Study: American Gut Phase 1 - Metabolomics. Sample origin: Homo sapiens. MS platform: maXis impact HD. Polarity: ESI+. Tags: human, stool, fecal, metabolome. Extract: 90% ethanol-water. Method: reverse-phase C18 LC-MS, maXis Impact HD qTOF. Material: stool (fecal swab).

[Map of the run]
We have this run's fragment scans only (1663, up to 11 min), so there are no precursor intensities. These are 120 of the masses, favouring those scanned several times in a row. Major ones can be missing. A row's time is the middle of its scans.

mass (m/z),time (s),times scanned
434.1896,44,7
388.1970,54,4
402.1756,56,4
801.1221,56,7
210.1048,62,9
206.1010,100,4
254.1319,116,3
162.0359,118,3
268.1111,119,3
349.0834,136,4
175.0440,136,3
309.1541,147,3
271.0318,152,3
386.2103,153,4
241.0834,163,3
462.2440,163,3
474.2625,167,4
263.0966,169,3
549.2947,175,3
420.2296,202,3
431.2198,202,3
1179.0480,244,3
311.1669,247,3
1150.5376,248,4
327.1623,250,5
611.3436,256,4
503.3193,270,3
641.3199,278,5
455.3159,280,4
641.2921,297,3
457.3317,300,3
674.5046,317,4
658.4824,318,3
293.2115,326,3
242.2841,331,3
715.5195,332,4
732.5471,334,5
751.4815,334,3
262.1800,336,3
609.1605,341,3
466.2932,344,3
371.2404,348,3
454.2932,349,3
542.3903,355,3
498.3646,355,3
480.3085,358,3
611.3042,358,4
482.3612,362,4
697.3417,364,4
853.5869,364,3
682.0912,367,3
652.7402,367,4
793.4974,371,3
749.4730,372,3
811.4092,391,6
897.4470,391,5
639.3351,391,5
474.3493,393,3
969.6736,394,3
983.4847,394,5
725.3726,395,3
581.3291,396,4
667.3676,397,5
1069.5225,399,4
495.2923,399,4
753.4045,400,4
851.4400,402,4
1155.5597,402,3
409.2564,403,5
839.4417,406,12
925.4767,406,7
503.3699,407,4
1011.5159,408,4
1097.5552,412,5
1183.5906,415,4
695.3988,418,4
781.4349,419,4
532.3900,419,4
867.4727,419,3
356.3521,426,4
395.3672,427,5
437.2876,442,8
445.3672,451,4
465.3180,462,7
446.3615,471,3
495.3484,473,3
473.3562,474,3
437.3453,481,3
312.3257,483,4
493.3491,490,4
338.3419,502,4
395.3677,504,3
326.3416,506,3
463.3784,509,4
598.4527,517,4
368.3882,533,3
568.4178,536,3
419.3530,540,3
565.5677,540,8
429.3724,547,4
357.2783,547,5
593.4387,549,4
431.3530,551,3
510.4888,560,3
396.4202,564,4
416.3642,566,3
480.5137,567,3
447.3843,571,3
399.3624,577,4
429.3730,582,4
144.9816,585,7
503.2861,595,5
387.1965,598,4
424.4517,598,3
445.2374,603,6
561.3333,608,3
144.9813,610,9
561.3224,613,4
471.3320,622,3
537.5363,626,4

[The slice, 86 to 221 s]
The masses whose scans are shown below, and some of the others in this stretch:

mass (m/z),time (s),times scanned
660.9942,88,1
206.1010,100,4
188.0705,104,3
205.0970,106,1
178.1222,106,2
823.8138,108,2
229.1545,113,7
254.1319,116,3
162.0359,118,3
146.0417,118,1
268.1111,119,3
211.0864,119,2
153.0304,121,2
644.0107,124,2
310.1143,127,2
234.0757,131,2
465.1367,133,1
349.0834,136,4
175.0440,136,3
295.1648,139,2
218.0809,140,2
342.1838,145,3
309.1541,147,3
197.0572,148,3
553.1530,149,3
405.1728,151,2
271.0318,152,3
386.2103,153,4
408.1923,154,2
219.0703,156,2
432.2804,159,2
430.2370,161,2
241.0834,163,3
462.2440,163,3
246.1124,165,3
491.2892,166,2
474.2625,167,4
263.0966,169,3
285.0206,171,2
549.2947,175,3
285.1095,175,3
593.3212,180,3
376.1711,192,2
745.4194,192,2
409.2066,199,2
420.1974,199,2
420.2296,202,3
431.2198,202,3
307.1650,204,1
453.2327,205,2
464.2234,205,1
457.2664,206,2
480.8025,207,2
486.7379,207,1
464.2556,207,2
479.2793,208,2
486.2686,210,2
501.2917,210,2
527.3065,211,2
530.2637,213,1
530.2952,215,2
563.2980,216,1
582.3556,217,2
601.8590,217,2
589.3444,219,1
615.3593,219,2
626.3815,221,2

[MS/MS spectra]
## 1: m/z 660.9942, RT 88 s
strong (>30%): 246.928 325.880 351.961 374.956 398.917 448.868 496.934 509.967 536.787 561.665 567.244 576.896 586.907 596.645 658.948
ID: Reads as inorganic or metal-containing ion. (p = 0.65)

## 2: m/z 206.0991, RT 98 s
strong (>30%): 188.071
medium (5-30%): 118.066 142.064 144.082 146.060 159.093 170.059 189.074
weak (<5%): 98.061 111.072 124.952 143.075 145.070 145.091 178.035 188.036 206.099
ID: Ion formula probably C11H13N2O2+. What was isolated is the M+1 isotope of that ion. (p = 0.53)

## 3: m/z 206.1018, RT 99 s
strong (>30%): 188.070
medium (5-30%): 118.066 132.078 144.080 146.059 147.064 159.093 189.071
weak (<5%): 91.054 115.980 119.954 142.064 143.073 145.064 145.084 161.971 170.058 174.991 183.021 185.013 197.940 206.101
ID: [M+H]+ of C11H12N2O2; a weak lead is Tryptophan, NC(Cc1c[nH]c2ccccc12)C(=O)O or something close to it. What was isolated is the M+1 isotope of that ion. (p = 0.50)

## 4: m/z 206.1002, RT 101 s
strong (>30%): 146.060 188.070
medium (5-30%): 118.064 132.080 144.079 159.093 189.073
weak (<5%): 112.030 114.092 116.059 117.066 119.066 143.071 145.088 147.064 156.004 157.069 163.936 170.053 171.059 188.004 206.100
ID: [M+H]+ of C11H12N2O2, probably Tryptophan, NC(Cc1c[nH]c2ccccc12)C(=O)O. (p = 0.78) Likely class: Indoles and derivatives. What was isolated is the M+1 isotope of that ion.

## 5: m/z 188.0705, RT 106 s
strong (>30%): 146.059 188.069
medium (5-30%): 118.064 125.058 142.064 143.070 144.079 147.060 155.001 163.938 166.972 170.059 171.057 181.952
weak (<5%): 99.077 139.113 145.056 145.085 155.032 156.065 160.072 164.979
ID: Ion formula C11H10NO2+; adduct and structure open.

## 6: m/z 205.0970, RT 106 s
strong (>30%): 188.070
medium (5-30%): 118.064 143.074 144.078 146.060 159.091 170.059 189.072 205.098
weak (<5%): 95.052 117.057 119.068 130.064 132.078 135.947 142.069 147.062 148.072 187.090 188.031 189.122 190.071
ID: Tryptophan, C11H12N2O2, [M+H]+, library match (level 2). SMILES NC(Cc1c[nH]c2ccccc12)C(=O)O Ambiguous: O=C(O)CNCc1c[nH]c2ccccc12 fits too. Belongs to Indoles and derivatives.
Assigned peaks: 118.064 = C8H8N+ (loss of C3H5NO2) | 146.060 = C9H8NO+ (loss of C2H5NO) | 159.091 = C10H11N2+ (loss of CH2O2) | 170.059 = C11H8NO+ (loss of H2O + NH3) | 188.070 = C11H10NO2+ (loss of NH3) | 205.098 = precursor

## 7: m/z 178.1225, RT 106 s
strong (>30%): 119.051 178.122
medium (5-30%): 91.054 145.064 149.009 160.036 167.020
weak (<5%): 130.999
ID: Ion formula C11H16NO+; adduct and structure open. This scan alone may not settle the call.

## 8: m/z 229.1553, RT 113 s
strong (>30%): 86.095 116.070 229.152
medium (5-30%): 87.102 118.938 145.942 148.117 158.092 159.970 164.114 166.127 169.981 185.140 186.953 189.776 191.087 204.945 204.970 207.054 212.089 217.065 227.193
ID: Likely formula C11H20N2O3 ([M+H]+, ion C11H21N2O3+). (p = 0.81). Likely class: Carboxylic acids and derivatives.
Structure candidates for C11H20N2O3 [M+H]+, most likely first: H-Ile-Pro-OH, CCC(C)C(N)C(=O)N1CCCC1C(=O)O, p=0.18 | Leucylproline, CC(C)CC(N)C(=O)N1CCCC1C(=O)O, p=0.12 | none of these, p=0.70
Assigned peaks: 116.070 = C5H10NO2+ | 229.152 = precursor

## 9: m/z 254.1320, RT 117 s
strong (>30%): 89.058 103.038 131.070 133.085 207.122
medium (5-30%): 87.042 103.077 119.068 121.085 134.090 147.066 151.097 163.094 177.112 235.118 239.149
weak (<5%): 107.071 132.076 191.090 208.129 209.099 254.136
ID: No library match. No formula scored well. Low-mass fragments fit 121.085 C5H13O3+, 103.038 C4H7O3+.

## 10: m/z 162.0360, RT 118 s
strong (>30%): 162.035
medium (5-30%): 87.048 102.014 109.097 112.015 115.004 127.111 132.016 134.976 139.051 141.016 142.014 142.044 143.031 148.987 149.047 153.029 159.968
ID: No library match. No formula scored well. Mass differences fit C2H4O2 to 102.014.

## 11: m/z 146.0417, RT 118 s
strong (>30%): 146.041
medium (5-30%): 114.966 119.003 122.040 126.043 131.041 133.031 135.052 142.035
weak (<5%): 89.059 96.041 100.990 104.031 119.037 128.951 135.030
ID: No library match. No formula scored well. Mass differences fit C2H2O to 104.031.

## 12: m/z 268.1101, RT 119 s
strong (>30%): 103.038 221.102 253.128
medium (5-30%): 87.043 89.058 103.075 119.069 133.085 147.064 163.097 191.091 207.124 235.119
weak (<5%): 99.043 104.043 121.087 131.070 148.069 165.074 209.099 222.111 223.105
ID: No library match. No formula scored well.

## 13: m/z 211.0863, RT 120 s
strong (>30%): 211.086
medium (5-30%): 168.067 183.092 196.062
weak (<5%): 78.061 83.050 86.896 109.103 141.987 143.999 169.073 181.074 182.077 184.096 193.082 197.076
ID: Likely formula C13H10N2O ([M+H]+, ion C13H11N2O+). This scan alone may not settle the call. (p = 0.90).
Structure candidates, most likely first: Pyocyanin, C[n+]1c2ccccc2nc2c([O-])cccc21 as [M+H]+, p=0.39 | C[n+]1c2ccccc2nc2cc(O)ccc21 as [M]+, p=0.03 | none of these, p=0.58
Assigned peaks: 168.067 = C11H8N2+• | 183.092 = C12H11N2+ (loss of CO) | 196.062 = C12H8N2O+• | 211.086 = precursor

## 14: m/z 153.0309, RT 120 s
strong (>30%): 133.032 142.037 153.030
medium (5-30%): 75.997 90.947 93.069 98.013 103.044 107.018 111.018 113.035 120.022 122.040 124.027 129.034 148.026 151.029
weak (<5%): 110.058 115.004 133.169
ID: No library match. No formula scored well. Low-mass fragments fit 111.018 C4H3N2O2+.

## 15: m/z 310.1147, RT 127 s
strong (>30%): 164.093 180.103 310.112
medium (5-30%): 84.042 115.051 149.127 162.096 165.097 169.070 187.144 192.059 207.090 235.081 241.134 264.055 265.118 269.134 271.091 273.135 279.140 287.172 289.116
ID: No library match. Formula candidates: C12H16N5O5+ 0.10. Low-mass fragments fit 149.127 C6H17N2O2+.

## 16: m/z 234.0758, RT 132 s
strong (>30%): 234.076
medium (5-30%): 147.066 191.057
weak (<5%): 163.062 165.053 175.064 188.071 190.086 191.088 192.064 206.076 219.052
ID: Likely formula C12H11NO4 ([M+H]+, ion C12H12NO4+). (p = 0.94).
Structure candidates for C12H11NO4 [M+H]+, most likely first: 2,6-dimethoxyquinoline-4-carboxylic acid, COc1ccc2nc(OC)cc(C(=O)O)c2c1, p=0.20 | 7-methoxy-1-methyl-4-oxoquinoline-2-carboxylic acid, COc1ccc2c(=O)cc(C(=O)O)n(C)c2c1, p=0.05 | none of these, p=0.75
Assigned peaks: 188.071 = C11H10NO2+ (loss of CH2O2) | 190.086 = C11H12NO2+ (loss of CO2) | 191.057 = C10H9NO3+• | 234.076 = precursor

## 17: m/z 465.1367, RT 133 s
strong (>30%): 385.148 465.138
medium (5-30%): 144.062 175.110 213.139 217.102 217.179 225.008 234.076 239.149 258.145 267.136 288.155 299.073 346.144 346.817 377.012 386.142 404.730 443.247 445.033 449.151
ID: Ion formula probably C20H26NaO11+. This scan alone may not settle the call.

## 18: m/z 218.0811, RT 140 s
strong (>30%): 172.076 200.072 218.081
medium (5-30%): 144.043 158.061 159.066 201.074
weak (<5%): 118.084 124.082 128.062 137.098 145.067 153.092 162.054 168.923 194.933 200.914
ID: Ion formula probably C12H12NO3+. This spectrum alone may not be enough to confirm it.

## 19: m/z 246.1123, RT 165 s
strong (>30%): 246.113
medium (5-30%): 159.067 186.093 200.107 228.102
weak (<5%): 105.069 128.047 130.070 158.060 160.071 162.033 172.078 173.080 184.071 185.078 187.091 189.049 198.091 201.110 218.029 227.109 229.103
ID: Ion formula C14H16NO3+; adduct and structure open. (p = 1.00). Likely class: Quinolines and derivatives.
Assigned peaks: 158.060 = C10H8NO+ (loss of C4H8O2) | 159.067 = C10H9NO+• | 198.091 = C13H12NO+ (loss of CH4O2) | 200.107 = C13H14NO+ (loss of CH2O2) | 228.102 = C14H14NO2+ (loss of H2O) | 246.113 = precursor

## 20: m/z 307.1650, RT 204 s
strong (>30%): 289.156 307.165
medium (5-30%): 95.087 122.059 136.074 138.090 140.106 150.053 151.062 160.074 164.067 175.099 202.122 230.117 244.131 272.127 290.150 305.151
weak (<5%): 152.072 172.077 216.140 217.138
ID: Likely formula C16H22N2O4 ([M+H]+, ion C16H23N2O4+). (p = 0.74).
Assigned peaks: 122.059 = C7H8NO+ | 138.090 = C8H12NO+ | 140.106 = C8H14NO+ | 160.074 = C10H10NO+ | 202.122 = C13H16NO+ | 230.117 = C14H16NO2+ (loss of C2H7NO2) | 244.131 = C15H18NO2+ (loss of CH5NO2) | 272.127 = C16H18NO3+ (loss of H2O + NH3) | 289.156 = C16H21N2O3+ (loss of H2O) | 307.165 = precursor

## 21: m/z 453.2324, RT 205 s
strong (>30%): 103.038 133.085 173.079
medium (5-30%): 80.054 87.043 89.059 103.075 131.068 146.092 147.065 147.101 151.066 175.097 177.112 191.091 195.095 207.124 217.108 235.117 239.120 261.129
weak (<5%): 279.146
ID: Ion formula C20H37O11+; adduct and structure open. (p = 0.90).
Assigned peaks: 87.043 = C4H7O2+ | 89.059 = C4H9O2+ | 103.038 = C4H7O3+ | 103.075 = C5H11O2+ | 147.065 = C6H11O4+ | 147.101 = C7H15O3+ | 175.097 = C8H15O4+ | 191.091 = C8H15O5+ | 235.117 = C10H19O6+

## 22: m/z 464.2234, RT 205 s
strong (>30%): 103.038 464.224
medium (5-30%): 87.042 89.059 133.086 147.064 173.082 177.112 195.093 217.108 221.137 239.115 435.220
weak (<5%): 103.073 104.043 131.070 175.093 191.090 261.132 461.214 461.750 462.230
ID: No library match. No formula scored well. Low-mass fragments fit 103.038 C4H7O3+, 89.059 C4H9O2+. Often a marker: 89.059 (polyethylene glycol unit); isomers are possible.

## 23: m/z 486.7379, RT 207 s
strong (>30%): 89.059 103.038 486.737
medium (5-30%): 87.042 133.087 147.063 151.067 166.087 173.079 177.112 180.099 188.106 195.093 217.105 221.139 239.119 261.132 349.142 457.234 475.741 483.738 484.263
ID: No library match. No formula scored well. Low-mass fragments fit 166.087 C9H12NO2+, 103.038 C4H7O3+, 89.059 C4H9O2+. Often a marker: 89.059 (polyethylene glycol unit); isomers are possible.

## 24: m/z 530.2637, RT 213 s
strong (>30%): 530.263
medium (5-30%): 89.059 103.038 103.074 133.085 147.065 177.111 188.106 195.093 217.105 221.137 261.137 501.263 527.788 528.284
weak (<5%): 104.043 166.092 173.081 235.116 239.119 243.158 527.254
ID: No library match. No formula scored well. Low-mass fragments fit 103.038 C4H7O3+, 89.059 C4H9O2+. Often a marker: 89.059 (polyethylene glycol unit); isomers are possible.

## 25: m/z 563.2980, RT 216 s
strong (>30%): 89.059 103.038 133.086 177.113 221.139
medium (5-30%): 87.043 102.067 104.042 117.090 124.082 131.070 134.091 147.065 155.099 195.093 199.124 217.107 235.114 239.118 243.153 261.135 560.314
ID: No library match. No formula scored well. Low-mass fragments fit 131.070 C6H11O3+, 103.038 C4H7O3+, 89.059 C4H9O2+. Often a marker: 89.059 (polyethylene glycol unit); isomers are possible.

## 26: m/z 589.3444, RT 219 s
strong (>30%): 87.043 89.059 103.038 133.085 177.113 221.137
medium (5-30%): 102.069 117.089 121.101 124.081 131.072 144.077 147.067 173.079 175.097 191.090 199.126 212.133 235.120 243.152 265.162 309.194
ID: Likely formula C26H52O14 ([M+H]+, ion C26H53O14+). (p = 0.93).
Structure candidates for C26H52O14 [M+H]+, most likely first: COC(=O)CCOCCOCCOCCOCCOCCOCCOCCOCCOCCOCCOCCO, p=0.06 | CCOC(=O)COCCOCCOCCOCCOCCOCCOCCOCCOCCOCCOCCO (in silico), p=0.05 | none of these, p=0.89
Assigned peaks: 89.059 = C4H9O2+ | 103.038 = C4H7O3+ | 121.101 = C9H13+ | 175.097 = C8H15O4+ | 191.090 = C8H15O5+ | 221.137 = C10H21O5+

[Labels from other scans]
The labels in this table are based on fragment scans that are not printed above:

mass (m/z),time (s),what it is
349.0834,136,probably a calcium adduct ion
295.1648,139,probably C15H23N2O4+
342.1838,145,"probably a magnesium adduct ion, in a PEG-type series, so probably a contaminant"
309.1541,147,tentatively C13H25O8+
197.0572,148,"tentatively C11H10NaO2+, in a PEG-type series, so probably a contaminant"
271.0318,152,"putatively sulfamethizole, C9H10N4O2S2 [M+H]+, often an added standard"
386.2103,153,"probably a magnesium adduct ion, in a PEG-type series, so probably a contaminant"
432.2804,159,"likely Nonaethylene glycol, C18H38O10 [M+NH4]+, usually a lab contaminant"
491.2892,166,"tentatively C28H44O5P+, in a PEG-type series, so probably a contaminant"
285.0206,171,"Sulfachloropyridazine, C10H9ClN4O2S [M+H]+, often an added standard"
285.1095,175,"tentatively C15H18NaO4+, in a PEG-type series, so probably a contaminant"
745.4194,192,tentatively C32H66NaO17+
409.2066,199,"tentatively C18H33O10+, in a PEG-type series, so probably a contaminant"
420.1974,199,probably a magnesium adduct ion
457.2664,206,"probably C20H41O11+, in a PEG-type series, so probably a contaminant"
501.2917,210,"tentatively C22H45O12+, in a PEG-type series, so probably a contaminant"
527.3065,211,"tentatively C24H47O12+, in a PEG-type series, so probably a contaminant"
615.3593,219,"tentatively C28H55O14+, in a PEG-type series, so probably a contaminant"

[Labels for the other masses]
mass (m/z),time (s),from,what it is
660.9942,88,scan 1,probably an inorganic or metal-containing ion
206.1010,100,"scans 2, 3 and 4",perhaps an isotope peak of C11H13N2O2+
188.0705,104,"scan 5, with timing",probably [M+H-NH3]+ of the molecule that gives 205.0970 (putatively Tryptophan or an isomer)
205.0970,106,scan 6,"putatively Tryptophan or an isomer, C11H12N2O2 [M+H]+"
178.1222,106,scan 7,probably C11H16NO+
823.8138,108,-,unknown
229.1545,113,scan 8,probably C11H20N2O3 [M+H]+
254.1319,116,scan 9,unknown
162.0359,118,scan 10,unknown
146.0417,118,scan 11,unknown
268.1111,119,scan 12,unknown
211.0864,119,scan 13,probably C13H10N2O [M+H]+
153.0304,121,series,"likely an ethoxylated polymer, one of a series 44.026 Da apart in neutral mass"
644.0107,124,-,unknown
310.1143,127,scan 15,unknown
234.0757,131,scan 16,probably C12H11NO4 [M+H]+
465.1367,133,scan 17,tentatively C20H26NaO11+
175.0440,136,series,"likely an ethoxylated polymer, one of a series 44.026 Da apart in neutral mass"
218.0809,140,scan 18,tentatively C12H12NO3+
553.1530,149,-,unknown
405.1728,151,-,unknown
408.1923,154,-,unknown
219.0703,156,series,"likely an ethoxylated polymer, one of a series 44.026 Da apart in neutral mass"
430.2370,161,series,"likely an ethoxylated polymer, one of a series 44.026 Da apart in neutral mass"
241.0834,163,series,"likely an ethoxylated polymer, one of a series 44.026 Da apart in neutral mass"
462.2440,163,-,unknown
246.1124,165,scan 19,C14H16NO3+
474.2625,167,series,"likely an ethoxylated polymer, one of a series 44.026 Da apart in neutral mass"
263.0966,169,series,"likely an ethoxylated polymer, one of a series 44.026 Da apart in neutral mass"
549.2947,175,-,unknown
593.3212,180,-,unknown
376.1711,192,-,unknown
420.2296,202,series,"likely an ethoxylated polymer, one of a series 44.026 Da apart in neutral mass"
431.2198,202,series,"likely an ethoxylated polymer, one of a series 44.026 Da apart in neutral mass"
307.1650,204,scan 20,probably C16H22N2O4 [M+H]+
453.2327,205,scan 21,"C20H37O11+, in a PEG-type series, so probably a contaminant"
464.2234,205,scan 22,unknown
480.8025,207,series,"likely an ethoxylated polymer, one of a series 44.026 Da apart in neutral mass"
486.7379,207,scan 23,unknown
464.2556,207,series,"likely an ethoxylated polymer, one of a series 44.026 Da apart in neutral mass"
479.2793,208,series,"likely an ethoxylated polymer, one of a series 44.026 Da apart in neutral mass"
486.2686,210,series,"likely an ethoxylated polymer, one of a series 44.026 Da apart in neutral mass"
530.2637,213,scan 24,unknown
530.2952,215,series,"likely an ethoxylated polymer, one of a series 44.026 Da apart in neutral mass"
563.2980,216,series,"likely an ethoxylated polymer, one of a series 44.026 Da apart in neutral mass"
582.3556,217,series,"likely an ethoxylated polymer, one of a series 44.026 Da apart in neutral mass"
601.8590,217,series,"likely an ethoxylated polymer, one of a series 44.026 Da apart in neutral mass"
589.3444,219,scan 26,"probably C26H52O14 [M+H]+, in a PEG-type series, so probably a contaminant"
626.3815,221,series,"likely an ethoxylated polymer, one of a series 44.026 Da apart in neutral mass"

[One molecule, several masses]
- At 106 s, 2 masses probably come from one molecule, putatively Tryptophan or an isomer (C11H12N2O2): 205.0970 [M+H]+ and 188.0705 [M+H-NH3]+.